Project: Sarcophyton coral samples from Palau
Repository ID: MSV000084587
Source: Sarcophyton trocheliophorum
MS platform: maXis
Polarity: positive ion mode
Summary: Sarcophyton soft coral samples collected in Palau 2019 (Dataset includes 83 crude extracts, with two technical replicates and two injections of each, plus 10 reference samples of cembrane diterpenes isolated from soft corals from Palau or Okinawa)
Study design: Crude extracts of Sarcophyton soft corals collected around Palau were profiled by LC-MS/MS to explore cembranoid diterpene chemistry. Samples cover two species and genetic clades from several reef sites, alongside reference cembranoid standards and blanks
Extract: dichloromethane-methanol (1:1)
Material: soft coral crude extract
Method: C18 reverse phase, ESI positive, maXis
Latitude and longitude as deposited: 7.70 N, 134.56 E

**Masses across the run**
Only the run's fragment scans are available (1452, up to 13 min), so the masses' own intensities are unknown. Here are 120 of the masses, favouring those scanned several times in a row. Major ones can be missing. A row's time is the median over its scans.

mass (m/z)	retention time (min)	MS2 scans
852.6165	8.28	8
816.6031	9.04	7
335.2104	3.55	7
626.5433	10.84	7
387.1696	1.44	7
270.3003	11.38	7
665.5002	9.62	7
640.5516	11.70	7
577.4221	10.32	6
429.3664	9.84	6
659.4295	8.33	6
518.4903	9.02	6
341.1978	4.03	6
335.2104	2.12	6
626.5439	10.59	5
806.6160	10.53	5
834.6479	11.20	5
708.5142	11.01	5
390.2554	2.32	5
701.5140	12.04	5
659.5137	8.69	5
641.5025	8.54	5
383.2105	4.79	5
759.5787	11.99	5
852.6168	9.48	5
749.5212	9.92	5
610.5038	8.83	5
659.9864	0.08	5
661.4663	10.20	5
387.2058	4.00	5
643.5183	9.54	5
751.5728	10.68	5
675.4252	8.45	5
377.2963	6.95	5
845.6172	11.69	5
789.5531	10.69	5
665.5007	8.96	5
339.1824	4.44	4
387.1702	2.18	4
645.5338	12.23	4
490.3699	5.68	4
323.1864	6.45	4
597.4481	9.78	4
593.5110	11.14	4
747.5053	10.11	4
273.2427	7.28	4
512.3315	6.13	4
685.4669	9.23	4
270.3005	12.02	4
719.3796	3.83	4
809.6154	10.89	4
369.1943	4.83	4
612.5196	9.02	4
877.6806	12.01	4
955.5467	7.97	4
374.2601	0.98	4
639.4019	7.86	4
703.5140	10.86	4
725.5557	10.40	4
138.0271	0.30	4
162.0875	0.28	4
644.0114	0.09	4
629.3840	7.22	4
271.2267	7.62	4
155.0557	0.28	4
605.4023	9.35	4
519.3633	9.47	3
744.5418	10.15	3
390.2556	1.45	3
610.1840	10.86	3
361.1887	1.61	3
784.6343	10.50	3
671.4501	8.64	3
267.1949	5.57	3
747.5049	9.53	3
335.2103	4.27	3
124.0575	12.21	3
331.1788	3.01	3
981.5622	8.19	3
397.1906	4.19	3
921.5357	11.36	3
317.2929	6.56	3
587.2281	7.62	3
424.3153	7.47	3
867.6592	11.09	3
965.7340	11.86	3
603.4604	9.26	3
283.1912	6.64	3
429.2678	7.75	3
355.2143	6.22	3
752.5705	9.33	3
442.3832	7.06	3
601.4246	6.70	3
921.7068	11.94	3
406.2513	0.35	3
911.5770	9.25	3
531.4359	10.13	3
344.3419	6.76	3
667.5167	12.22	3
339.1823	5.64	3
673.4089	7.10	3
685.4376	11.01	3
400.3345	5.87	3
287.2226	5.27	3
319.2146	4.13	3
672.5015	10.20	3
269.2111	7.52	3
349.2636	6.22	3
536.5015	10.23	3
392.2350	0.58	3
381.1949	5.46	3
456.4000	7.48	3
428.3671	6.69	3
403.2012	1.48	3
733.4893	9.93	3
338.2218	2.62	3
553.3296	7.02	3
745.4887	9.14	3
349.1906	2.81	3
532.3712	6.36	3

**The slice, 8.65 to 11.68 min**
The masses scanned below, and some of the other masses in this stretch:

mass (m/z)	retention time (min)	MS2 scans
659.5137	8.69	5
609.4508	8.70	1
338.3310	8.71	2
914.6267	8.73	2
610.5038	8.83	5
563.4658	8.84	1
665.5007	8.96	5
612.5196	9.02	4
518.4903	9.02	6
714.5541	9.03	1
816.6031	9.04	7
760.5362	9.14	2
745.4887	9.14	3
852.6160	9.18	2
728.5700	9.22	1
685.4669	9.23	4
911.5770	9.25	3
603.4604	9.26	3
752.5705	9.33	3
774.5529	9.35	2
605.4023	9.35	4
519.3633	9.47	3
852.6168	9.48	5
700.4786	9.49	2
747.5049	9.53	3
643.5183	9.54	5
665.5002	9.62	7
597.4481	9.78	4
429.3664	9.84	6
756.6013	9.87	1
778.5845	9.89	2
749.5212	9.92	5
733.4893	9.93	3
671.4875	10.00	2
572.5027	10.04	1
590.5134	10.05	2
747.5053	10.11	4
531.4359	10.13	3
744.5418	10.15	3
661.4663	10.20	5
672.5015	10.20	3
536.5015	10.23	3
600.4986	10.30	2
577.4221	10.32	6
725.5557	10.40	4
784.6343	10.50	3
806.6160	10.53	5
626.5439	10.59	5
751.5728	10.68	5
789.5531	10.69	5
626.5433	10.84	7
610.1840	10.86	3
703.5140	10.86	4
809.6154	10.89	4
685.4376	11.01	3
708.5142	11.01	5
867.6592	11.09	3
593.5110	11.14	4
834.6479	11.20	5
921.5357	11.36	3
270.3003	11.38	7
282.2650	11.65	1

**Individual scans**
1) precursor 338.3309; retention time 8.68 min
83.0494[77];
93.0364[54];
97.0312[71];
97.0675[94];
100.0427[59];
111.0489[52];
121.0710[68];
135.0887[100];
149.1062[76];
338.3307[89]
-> Fragments with one fitting formula: 83.0494 C5H7O+. Formula: undetermined. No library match.

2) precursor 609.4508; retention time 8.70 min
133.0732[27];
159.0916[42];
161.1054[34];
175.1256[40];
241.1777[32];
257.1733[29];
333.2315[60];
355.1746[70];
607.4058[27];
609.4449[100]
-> Formula: undetermined. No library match.

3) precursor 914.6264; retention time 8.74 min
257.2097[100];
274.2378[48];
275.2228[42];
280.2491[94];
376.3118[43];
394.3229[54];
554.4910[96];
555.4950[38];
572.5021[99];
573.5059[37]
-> Formula: undetermined. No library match.

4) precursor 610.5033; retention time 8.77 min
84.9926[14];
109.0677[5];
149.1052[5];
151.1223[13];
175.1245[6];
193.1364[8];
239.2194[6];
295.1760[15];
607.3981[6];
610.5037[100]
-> Formula: undetermined. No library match.

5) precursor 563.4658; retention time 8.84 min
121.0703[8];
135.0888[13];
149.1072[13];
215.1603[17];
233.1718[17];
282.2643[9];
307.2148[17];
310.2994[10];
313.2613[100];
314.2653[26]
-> Fragments with one fitting formula: 149.1072 C9H13N2+. Formula: undetermined. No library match.

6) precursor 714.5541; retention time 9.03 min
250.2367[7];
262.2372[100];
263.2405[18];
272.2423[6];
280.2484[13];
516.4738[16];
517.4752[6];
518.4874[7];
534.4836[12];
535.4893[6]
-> Tentatively the lipid HexCer 34:2;O3 (C40H75NO9, [M+H]+).
Assigned peaks: 535.4893 = C38H63O+; 262.2372 = C14H32NO3+

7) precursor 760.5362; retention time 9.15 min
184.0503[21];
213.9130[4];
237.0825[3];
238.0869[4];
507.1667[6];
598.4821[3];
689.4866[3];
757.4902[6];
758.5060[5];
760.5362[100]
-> Mass differences fit C6H10O5 to 598.4821. Formula: undetermined. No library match.

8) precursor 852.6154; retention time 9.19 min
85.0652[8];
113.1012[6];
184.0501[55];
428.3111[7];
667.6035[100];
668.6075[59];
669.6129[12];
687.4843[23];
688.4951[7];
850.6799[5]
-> Ion formula probably C48H87NO9P+.
Assigned peaks: 667.6035 = C45H79O3+; 85.0652 = C5H9O+

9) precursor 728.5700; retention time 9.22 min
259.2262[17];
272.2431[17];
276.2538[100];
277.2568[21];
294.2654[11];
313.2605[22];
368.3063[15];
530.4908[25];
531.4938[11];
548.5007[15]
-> Ion formula probably C41H78NO9+. A better scan would help confirm this.
Assigned peaks: 368.3063 = C26H40O+•; 276.2538 = C15H34NO3+; 259.2262 = C15H31O3+

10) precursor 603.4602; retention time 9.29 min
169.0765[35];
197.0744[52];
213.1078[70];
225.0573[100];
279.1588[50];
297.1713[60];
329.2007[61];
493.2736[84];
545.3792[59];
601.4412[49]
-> Fragments with one fitting formula: 169.0765 C11H9N2+. Formula: undetermined. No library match.

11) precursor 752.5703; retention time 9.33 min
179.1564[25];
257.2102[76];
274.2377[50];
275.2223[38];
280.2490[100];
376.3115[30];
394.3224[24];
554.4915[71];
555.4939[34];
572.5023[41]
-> Ion formula probably C43H78NO9+. This ion alone may not settle the call.
Assigned peaks: 572.5023 = C37H66NO3+; 554.4915 = C37H64NO2+; 394.3224 = C28H42O+•; 376.3115 = C28H40+•; 275.2223 = C15H31O4+; 274.2377 = C15H32NO3+; 257.2102 = C15H29O3+

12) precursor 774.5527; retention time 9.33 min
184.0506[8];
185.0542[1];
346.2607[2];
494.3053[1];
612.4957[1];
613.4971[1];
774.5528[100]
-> Ion formula probably C43H77NNaO9+. A better scan would help confirm this.

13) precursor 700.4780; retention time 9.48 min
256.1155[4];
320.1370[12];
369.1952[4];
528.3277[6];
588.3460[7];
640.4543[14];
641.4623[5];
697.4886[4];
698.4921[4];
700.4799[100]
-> Ion formula probably C41H66NO8+. A better scan would help confirm this.

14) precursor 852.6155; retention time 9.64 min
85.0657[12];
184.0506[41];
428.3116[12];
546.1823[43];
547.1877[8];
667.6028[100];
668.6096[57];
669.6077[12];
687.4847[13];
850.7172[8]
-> Ion formula probably C48H87NO9P+.
Assigned peaks: 668.6096 = C41H83NO3P+; 667.6028 = C45H79O3+; 85.0657 = C5H9O+

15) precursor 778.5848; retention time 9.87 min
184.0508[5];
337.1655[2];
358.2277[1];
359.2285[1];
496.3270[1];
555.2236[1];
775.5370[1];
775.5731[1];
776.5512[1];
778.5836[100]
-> Ion formula probably C43H81NNaO9+. This ion alone may not settle the call.

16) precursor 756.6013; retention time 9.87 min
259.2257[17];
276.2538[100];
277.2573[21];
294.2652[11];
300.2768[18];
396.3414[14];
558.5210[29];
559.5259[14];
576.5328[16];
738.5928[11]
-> Ion formula probably C43H82NO9+. A better scan would help confirm this.
Assigned peaks: 276.2538 = C15H34NO3+

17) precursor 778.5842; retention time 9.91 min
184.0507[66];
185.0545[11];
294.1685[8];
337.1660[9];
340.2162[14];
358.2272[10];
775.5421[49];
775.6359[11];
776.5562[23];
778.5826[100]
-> Ion formula probably C43H81NNaO9+. This ion alone may not settle the call.

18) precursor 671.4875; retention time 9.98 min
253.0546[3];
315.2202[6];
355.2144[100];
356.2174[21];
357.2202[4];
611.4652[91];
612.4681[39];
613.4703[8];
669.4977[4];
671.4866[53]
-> Ion formula probably C39H68NaO7+.

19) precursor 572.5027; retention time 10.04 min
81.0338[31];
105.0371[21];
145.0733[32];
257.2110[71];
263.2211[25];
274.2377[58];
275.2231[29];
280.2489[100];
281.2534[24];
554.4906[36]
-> Mass differences fit H2O to 554.4906. Fragments with one fitting formula: 81.0338 C5H5O+. Formula: undetermined. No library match.

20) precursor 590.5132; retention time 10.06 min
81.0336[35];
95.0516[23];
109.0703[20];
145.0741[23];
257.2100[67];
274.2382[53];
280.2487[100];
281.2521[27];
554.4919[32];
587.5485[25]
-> Mass differences fit 2 H2O to 554.4919. Fragments with one fitting formula: 81.0336 C5H5O+. Formula: undetermined. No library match.

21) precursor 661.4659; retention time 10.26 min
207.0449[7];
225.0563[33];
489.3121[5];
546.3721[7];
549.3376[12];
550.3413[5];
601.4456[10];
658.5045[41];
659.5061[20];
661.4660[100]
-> Ion formula probably C37H66NaO8+. A better scan would help confirm this.

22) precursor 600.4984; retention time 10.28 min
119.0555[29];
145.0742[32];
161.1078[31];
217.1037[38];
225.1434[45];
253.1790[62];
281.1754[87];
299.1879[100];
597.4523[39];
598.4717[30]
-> Fragments with one fitting formula: 161.1078 C10H13N2+. Formula: undetermined. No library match.

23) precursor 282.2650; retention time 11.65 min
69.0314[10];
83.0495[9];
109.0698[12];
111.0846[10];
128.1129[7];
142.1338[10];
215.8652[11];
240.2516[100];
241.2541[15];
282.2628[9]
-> Fragments with one fitting formula: 142.1338 C7H16N3+. Formula: undetermined. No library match.

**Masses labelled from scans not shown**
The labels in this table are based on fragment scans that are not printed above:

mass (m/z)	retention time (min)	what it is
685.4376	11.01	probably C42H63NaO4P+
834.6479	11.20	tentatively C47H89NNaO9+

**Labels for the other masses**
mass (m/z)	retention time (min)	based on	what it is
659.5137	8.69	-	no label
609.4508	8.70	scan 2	no label
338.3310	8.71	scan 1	no label
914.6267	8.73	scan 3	no label
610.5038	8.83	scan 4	no label
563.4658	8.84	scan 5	no label
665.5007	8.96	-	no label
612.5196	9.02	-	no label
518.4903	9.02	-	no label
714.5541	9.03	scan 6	tentatively HexCer 34:2;O3, C40H75NO9 [M+H]+
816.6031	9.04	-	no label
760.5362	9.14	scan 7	no label
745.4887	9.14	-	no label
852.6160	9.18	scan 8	tentatively C48H87NO9P+
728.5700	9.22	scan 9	tentatively C41H78NO9+
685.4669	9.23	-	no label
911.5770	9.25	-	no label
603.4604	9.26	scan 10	no label
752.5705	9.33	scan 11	tentatively C43H78NO9+
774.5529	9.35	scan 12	tentatively C43H77NNaO9+
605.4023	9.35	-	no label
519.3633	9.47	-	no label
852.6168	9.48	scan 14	tentatively C48H87NO9P+
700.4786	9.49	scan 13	tentatively C41H66NO8+
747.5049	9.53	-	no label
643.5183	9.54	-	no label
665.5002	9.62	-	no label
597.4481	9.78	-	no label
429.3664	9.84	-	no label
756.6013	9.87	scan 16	tentatively C43H82NO9+
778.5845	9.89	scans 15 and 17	tentatively C43H81NNaO9+
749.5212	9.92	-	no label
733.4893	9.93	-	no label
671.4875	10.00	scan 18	tentatively C39H68NaO7+
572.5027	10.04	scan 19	no label
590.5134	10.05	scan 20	no label
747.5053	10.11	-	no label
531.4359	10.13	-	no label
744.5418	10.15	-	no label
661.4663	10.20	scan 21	tentatively C37H66NaO8+
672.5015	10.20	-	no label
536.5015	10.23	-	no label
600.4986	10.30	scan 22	no label
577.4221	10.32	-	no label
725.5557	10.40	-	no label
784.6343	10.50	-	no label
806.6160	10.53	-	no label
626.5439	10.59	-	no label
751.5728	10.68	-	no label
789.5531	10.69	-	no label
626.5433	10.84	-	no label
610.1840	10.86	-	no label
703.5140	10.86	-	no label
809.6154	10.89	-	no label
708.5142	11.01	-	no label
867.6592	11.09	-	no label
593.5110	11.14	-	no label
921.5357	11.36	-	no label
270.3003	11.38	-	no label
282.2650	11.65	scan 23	no label